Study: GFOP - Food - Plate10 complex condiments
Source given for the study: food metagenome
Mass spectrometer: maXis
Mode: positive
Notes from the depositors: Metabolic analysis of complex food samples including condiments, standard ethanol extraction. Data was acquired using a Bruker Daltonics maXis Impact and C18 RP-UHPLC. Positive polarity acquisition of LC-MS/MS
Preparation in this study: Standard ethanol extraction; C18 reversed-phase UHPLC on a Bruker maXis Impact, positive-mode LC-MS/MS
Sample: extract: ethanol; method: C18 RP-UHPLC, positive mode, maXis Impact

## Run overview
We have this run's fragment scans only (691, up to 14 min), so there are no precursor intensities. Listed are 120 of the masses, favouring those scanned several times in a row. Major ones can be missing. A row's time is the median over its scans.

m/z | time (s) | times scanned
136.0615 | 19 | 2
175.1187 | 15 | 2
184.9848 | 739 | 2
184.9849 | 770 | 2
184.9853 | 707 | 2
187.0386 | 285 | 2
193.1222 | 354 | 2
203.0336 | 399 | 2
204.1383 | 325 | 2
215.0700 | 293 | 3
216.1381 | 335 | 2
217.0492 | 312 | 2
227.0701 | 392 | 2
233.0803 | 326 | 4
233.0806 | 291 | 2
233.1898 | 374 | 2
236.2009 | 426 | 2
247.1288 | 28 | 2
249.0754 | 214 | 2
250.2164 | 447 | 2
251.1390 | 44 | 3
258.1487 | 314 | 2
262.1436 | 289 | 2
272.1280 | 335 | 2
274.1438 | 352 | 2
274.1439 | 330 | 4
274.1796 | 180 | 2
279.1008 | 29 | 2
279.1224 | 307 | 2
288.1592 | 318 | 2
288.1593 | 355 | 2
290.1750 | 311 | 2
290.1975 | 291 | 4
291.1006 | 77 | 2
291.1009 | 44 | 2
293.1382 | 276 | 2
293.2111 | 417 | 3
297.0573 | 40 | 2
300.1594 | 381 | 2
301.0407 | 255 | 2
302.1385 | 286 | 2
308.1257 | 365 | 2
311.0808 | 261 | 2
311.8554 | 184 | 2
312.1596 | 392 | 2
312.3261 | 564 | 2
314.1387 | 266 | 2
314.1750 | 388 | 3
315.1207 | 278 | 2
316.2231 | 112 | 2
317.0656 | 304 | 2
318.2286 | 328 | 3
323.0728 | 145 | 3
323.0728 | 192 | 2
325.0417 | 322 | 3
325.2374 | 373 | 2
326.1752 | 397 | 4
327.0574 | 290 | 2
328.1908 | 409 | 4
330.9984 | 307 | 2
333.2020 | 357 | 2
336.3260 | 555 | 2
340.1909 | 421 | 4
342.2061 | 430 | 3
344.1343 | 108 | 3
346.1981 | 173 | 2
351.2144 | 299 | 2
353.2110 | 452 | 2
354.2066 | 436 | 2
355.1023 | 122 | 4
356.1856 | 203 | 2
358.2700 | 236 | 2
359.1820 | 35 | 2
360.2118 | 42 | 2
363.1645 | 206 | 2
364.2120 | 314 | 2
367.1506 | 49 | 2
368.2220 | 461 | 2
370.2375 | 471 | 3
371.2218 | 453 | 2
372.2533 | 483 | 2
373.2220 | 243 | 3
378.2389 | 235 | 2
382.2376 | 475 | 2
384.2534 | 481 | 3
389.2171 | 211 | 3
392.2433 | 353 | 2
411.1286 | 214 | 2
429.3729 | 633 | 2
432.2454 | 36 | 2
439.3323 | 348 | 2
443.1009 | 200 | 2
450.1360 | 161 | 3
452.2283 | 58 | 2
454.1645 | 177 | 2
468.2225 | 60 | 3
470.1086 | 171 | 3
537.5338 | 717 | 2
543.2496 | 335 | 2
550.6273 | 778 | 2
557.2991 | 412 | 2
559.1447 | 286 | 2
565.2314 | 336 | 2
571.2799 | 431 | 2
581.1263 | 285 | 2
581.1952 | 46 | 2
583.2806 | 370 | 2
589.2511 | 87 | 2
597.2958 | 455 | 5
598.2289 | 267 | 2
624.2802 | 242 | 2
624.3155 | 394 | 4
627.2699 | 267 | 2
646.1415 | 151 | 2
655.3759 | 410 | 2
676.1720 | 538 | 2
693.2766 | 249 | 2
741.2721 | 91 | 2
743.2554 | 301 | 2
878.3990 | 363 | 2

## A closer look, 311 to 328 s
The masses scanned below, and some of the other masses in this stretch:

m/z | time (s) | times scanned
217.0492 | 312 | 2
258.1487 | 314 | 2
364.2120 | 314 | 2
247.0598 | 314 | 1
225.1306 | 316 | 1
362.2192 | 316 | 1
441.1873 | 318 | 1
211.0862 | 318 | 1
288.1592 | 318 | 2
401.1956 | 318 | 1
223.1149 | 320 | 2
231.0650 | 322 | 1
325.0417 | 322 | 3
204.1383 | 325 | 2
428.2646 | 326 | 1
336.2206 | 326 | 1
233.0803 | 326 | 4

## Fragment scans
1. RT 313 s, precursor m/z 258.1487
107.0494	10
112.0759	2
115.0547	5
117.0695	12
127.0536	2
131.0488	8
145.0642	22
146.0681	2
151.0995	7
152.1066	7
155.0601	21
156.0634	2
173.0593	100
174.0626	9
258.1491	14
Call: Composition C16H20NO2+; not identified further. Estimated probability 1.00.
Annotated peaks: 107.0494 = C7H7O+; 115.0547 = C9H7+; 117.0695 = C9H9+; 131.0488 = C9H7O+; 145.0642 = C10H9O+; 152.1066 = C9H14NO+; 173.0593 = C11H9O2+; 258.1491 = C16H20NO2+ precursor

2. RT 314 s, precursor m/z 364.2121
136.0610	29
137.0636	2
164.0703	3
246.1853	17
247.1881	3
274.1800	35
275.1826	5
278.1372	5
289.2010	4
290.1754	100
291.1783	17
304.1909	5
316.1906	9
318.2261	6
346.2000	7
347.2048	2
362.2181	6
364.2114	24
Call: Ion formula probably C20H30NO5+. Estimated probability 0.50.
Annotated peaks: 136.0610 = C4H10NO4+; 246.1853 = C16H24NO+; 274.1800 = C17H24NO2+; 278.1372 = C15H20NO4+; 290.1754 = C17H24NO3+; 304.1909 = C18H26NO3+; 316.1906 = C19H26NO3+; 346.2000 = C20H28NO4+; 364.2114 = C20H30NO5+ precursor

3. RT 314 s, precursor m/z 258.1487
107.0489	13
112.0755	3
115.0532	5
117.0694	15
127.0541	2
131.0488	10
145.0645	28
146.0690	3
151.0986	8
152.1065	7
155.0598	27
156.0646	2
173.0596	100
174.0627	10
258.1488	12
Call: Composition C16H20NO2+; not identified further. Estimated probability 1.00.
Annotated peaks: 107.0489 = C7H7O+; 115.0532 = C9H7+; 117.0694 = C9H9+; 131.0488 = C9H7O+; 145.0645 = C10H9O+; 152.1065 = C9H14NO+; 173.0596 = C11H9O2+; 258.1488 = C16H20NO2+ precursor

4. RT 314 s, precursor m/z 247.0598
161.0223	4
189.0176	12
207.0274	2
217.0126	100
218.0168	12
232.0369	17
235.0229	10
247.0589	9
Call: Level 2: Isopimpinellin | C13H10O5 | [M+H]+ | COc1c2ccoc2c(OC)c2oc(=O)ccc12 Regioisomers cannot be ruled out by MS2. Compound class: Coumarins and derivatives.
Annotated peaks: 161.0223 = C9H5O3+; 232.0369 = C12H8O5+•; 247.0589 = C13H11O5+ precursor

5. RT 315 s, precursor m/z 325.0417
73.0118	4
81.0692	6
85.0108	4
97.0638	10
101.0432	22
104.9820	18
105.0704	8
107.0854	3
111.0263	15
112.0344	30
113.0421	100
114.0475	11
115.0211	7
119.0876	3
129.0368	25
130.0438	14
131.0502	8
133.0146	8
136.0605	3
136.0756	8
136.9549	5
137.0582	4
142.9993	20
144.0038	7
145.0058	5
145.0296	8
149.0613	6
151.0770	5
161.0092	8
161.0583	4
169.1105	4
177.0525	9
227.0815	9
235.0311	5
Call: Fragments with one fitting formula: 81.0692 C6H9+.

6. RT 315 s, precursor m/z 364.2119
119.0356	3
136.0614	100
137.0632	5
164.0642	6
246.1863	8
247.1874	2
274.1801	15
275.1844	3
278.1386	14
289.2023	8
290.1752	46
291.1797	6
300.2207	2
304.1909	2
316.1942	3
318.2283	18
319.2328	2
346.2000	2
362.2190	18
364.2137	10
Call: Ion formula probably C20H30NO5+.

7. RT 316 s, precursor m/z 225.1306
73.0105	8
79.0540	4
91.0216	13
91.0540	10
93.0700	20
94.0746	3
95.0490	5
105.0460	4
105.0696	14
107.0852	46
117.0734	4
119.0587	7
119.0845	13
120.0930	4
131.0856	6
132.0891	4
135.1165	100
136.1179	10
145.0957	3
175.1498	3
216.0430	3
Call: Ion C13H21OS+, likely [M+H]+ of C13H20OS; structure open. Estimated probability 0.78.
Annotated peaks: 73.0105 = C3H5S+; 91.0216 = C3H7OS+; 91.0540 = C7H7+; 93.0700 = C7H9+; 95.0490 = C6H7O+; 105.0696 = C8H9+; 107.0852 = C8H11+; 119.0845 = C9H11+; 131.0856 = C10H11+; 135.1165 = C10H15+

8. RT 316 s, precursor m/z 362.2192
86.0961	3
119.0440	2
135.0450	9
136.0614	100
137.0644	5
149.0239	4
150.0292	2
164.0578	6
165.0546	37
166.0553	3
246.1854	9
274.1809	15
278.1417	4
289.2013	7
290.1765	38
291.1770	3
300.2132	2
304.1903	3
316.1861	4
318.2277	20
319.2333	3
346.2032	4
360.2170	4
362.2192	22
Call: Precursor loses CO2 to 318.2277. Fragments with one fitting formula: 136.0614 C5H6N5+. Commonly read as 136.0614 (protonated adenine), though other structures fit.

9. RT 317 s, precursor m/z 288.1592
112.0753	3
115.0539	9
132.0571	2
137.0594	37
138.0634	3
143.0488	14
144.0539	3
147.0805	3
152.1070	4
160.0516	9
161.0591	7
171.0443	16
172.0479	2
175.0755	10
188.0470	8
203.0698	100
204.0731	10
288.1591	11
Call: Composition C17H22NO3+; not identified further. Estimated probability 1.00. Likely class: Phenols.
Annotated peaks: 115.0539 = C9H7+; 137.0594 = C8H9O2+; 143.0488 = C10H7O+; 152.1070 = C9H14NO+; 161.0591 = C10H9O2+; 171.0443 = C11H7O2+; 175.0755 = C11H11O2+; 203.0698 = C12H11O3+; 288.1591 = C17H22NO3+ precursor

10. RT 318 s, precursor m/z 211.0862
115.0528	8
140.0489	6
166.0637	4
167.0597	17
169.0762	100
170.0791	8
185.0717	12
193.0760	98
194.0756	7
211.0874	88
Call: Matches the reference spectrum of 1-acetyl beta carboline. Formula C13H10N2O, ion [M+H]+, structure CC(=O)c1nccc2c1[nH]c1ccccc12. (Harmala alkaloids).
Annotated peaks: 167.0597 = C11H7N2+; 169.0762 = C11H9N2+; 193.0760 = C13H9N2+; 211.0874 = C13H11N2O+ precursor

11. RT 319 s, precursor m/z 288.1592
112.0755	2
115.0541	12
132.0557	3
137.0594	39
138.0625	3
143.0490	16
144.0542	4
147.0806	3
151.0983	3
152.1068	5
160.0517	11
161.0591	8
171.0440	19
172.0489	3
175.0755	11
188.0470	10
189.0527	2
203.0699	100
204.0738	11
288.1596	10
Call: Composition C17H22NO3+; not identified further. Estimated probability 1.00. Likely class: Phenols.
Annotated peaks: 115.0541 = C9H7+; 137.0594 = C8H9O2+; 143.0490 = C10H7O+; 152.1068 = C9H14NO+; 160.0517 = C10H8O2+•; 161.0591 = C10H9O2+; 171.0440 = C11H7O2+; 175.0755 = C11H11O2+; 203.0699 = C12H11O3+; 288.1596 = C17H22NO3+ precursor

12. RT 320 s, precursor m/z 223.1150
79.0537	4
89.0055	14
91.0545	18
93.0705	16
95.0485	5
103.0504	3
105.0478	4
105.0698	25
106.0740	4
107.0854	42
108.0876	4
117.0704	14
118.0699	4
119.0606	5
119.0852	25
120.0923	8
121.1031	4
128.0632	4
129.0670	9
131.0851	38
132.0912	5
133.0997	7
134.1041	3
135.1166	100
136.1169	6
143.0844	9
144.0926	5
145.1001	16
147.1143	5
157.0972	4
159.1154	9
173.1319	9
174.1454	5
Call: Composition C13H19OS+; not identified further. Estimated probability 0.98.
Possible structures for C13H18OS [M+H]+ (probability): 26% 3-sulfanyl-1-(2,3,5,6-tetramethylphenyl)propan-1-one, Cc1cc(C)c(C)c(C(=O)CCS)c1C; 74% other
Annotated peaks: 79.0537 = C6H7+; 89.0055 = C3H5OS+; 91.0545 = C7H7+; 93.0705 = C7H9+; 95.0485 = C6H7O+; 105.0698 = C8H9+; 107.0854 = C8H11+; 117.0704 = C9H9+; 119.0852 = C9H11+; 131.0851 = C10H11+; 135.1166 = C10H15+; 143.0844 = C11H11+; 145.1001 = C11H13+; 173.1319 = C13H17+

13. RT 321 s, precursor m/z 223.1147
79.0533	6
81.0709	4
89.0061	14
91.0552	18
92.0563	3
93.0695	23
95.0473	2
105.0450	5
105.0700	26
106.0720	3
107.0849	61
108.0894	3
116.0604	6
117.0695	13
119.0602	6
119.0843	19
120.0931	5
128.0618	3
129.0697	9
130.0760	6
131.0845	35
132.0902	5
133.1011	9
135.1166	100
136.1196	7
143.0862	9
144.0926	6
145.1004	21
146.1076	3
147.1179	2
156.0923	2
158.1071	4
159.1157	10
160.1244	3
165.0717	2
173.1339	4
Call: Composition C13H19OS+; not identified further. Estimated probability 0.98.
Possible structures for C13H18OS [M+H]+ (probability): 26% 3-sulfanyl-1-(2,3,5,6-tetramethylphenyl)propan-1-one, Cc1cc(C)c(C)c(C(=O)CCS)c1C; 74% other
Annotated peaks: 79.0533 = C6H7+; 89.0061 = C3H5OS+; 93.0695 = C7H9+; 105.0700 = C8H9+; 107.0849 = C8H11+; 117.0695 = C9H9+; 119.0843 = C9H11+; 129.0697 = C10H9+; 131.0845 = C10H11+; 133.1011 = C10H13+; 135.1166 = C10H15+; 145.1004 = C11H13+; 159.1157 = C12H15+

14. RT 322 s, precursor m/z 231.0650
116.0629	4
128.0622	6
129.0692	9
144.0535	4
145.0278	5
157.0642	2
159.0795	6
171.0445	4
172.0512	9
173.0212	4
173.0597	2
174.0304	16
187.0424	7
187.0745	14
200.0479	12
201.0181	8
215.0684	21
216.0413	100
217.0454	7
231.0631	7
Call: Composition C13H11O4+; not identified further. Estimated probability 1.00.
Annotated peaks: 129.0692 = C10H9+; 145.0278 = C9H5O2+; 159.0795 = C11H11O+; 174.0304 = C10H6O3+•; 187.0745 = C12H11O2+; 216.0413 = C12H8O4+•; 231.0631 = C13H11O4+ precursor

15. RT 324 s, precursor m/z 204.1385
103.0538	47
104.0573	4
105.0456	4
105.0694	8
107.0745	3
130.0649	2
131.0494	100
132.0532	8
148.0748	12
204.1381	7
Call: Ion C13H18NO+, likely [M+H]+ of C13H17NO; structure open. Estimated probability 0.99. Likely class: Cinnamic acids and derivatives.
Possible structures for C13H17NO [M+H]+ (probability): 35% CC(C)CNC(=O)C=Cc1ccccc1; 8% N-butyl-3-phenylprop-2-enamide, CCCCNC(=O)C=Cc1ccccc1; 57% other
Annotated peaks: 103.0538 = C8H7+; 105.0694 = C8H9+; 131.0494 = C9H7O+; 148.0748 = C9H10NO+; 204.1381 = C13H18NO+ precursor

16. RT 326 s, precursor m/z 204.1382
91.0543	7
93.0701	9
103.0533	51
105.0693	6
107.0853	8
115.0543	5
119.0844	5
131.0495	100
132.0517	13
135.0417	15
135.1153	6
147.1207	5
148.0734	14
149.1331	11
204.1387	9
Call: Composition C13H18NO+; not identified further. Estimated probability 1.00. Likely class: Cinnamic acids and derivatives.
Annotated peaks: 91.0543 = C7H7+; 93.0701 = C7H9+; 103.0533 = C8H7+; 105.0693 = C8H9+; 107.0853 = C8H11+; 115.0543 = C9H7+; 119.0844 = C9H11+; 131.0495 = C9H7O+; 204.1387 = C13H18NO+ precursor

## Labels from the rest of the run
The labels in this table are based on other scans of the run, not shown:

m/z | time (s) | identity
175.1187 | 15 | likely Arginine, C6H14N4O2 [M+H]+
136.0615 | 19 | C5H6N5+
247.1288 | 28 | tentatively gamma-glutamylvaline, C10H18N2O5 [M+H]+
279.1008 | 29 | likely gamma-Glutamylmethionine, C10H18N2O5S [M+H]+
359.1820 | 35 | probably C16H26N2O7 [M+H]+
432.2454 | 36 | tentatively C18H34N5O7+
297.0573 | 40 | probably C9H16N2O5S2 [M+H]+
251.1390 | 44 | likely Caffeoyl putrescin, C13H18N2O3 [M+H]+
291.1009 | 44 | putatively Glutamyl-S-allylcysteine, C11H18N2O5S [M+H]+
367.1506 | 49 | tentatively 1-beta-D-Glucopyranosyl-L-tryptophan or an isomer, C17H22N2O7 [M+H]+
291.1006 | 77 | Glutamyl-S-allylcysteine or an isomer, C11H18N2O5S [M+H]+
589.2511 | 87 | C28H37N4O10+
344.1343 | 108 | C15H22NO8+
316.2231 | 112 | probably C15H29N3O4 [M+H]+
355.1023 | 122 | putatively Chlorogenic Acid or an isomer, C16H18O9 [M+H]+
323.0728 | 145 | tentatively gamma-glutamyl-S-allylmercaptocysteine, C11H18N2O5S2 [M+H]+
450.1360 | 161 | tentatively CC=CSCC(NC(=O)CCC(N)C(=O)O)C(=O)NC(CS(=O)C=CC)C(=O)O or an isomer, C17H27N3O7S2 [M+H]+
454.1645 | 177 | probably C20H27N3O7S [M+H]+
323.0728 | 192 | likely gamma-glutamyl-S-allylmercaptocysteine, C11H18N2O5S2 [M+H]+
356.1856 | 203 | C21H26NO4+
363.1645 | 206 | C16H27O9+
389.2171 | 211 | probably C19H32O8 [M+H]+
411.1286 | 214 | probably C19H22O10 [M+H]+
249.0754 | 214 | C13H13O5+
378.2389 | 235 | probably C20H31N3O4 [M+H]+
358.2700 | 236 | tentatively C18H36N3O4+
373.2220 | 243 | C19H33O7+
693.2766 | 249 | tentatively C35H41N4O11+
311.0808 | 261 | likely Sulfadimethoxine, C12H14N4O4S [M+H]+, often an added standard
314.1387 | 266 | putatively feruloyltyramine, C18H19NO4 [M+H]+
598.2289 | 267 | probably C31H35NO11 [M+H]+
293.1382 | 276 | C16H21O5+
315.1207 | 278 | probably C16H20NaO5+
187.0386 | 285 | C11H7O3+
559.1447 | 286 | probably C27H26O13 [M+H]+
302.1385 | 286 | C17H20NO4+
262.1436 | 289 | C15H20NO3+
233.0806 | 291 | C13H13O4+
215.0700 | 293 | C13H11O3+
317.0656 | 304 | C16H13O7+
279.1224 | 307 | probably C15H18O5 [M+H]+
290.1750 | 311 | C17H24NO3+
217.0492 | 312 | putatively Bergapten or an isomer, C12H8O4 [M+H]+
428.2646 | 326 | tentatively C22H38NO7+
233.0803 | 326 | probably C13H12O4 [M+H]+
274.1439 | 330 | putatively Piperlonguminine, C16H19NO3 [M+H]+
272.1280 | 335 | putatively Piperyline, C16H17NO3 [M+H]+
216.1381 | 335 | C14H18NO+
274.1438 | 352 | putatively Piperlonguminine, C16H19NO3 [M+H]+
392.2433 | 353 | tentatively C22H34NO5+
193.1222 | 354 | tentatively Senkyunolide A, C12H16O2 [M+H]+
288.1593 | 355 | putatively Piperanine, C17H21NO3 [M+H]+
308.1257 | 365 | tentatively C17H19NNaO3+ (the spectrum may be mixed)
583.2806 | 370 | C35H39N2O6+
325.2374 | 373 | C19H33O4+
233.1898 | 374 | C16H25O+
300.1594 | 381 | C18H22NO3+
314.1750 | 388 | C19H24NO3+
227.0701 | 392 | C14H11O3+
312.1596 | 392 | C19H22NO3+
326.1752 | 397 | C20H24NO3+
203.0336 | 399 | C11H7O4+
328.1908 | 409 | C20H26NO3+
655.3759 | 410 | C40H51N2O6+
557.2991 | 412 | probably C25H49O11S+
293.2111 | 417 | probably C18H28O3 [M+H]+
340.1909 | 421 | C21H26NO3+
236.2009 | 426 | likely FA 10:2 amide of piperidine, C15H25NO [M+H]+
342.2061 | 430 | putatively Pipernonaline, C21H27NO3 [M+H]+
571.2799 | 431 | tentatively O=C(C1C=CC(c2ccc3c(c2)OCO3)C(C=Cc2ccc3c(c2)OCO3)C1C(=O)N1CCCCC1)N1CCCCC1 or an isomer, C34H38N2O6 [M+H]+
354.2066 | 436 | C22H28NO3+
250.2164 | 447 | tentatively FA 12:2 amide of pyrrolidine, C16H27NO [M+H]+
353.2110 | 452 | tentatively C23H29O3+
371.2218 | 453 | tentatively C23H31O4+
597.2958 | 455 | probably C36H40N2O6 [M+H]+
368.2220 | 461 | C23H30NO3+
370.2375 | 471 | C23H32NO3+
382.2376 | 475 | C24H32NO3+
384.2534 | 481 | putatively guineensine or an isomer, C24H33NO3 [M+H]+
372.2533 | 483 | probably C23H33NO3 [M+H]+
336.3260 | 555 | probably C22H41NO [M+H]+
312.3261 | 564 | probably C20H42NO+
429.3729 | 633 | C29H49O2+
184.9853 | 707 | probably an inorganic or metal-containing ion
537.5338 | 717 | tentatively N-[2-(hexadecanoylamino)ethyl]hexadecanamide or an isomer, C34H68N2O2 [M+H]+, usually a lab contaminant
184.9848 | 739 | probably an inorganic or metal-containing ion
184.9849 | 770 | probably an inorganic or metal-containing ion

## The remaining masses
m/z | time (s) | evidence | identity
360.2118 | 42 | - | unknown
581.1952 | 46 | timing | probably [2M+H]+ of the molecule that gives 291.1009 (putatively Glutamyl-S-allylcysteine)
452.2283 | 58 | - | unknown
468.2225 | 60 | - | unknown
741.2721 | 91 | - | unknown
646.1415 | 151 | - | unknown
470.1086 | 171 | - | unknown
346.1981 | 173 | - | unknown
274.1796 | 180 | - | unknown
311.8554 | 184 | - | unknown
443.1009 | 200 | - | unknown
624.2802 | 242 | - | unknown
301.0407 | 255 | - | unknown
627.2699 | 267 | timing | probably [2M+H]+ of the molecule that gives 314.1387 (putatively feruloyltyramine)
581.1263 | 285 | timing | probably [M+Na]+ of the molecule that gives 559.1447 (C27H26O13)
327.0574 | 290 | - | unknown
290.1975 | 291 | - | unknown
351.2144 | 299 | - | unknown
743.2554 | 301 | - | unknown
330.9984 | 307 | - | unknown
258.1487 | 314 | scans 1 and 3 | C16H20NO2+
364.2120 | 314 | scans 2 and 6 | tentatively C20H30NO5+
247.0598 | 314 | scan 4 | putatively Isopimpinellin, C13H10O5 [M+H]+
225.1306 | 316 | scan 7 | probably C13H20OS [M+H]+
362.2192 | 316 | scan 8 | unknown
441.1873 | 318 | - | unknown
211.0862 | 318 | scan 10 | putatively 1-acetyl beta carboline, C13H10N2O [M+H]+
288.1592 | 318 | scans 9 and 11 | C17H22NO3+
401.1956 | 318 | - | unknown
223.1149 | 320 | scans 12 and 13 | C13H19OS+
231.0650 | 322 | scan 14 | C13H11O4+
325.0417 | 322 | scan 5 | unknown
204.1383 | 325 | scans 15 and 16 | probably C13H17NO [M+H]+
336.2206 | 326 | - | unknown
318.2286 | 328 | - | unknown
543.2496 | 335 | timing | probably [2M+H]+ of the molecule that gives 272.1280 (putatively Piperyline)
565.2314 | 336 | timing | probably [2M+Na]+ of the molecule that gives 272.1280 (putatively Piperyline)
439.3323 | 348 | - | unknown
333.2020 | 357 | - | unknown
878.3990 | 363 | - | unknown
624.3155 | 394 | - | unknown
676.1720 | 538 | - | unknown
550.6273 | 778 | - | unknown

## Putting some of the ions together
- At 44 s, 2 masses probably come from one molecule, putatively Glutamyl-S-allylcysteine (C11H18N2O5S): 291.1009 [M+H]+ and 581.1952 [2M+H]+.
- At 266 s, 2 masses probably come from one molecule, putatively feruloyltyramine (C18H19NO4): 314.1387 [M+H]+ and 627.2699 [2M+H]+.
- At 286 s, 2 masses probably come from one molecule, C27H26O13: 559.1447 [M+H]+ and 581.1263 [M+Na]+.
- At 335 s, 3 masses probably come from one molecule, putatively Piperyline (C16H17NO3): 272.1280 [M+H]+, 543.2496 [2M+H]+ and 565.2314 [2M+Na]+.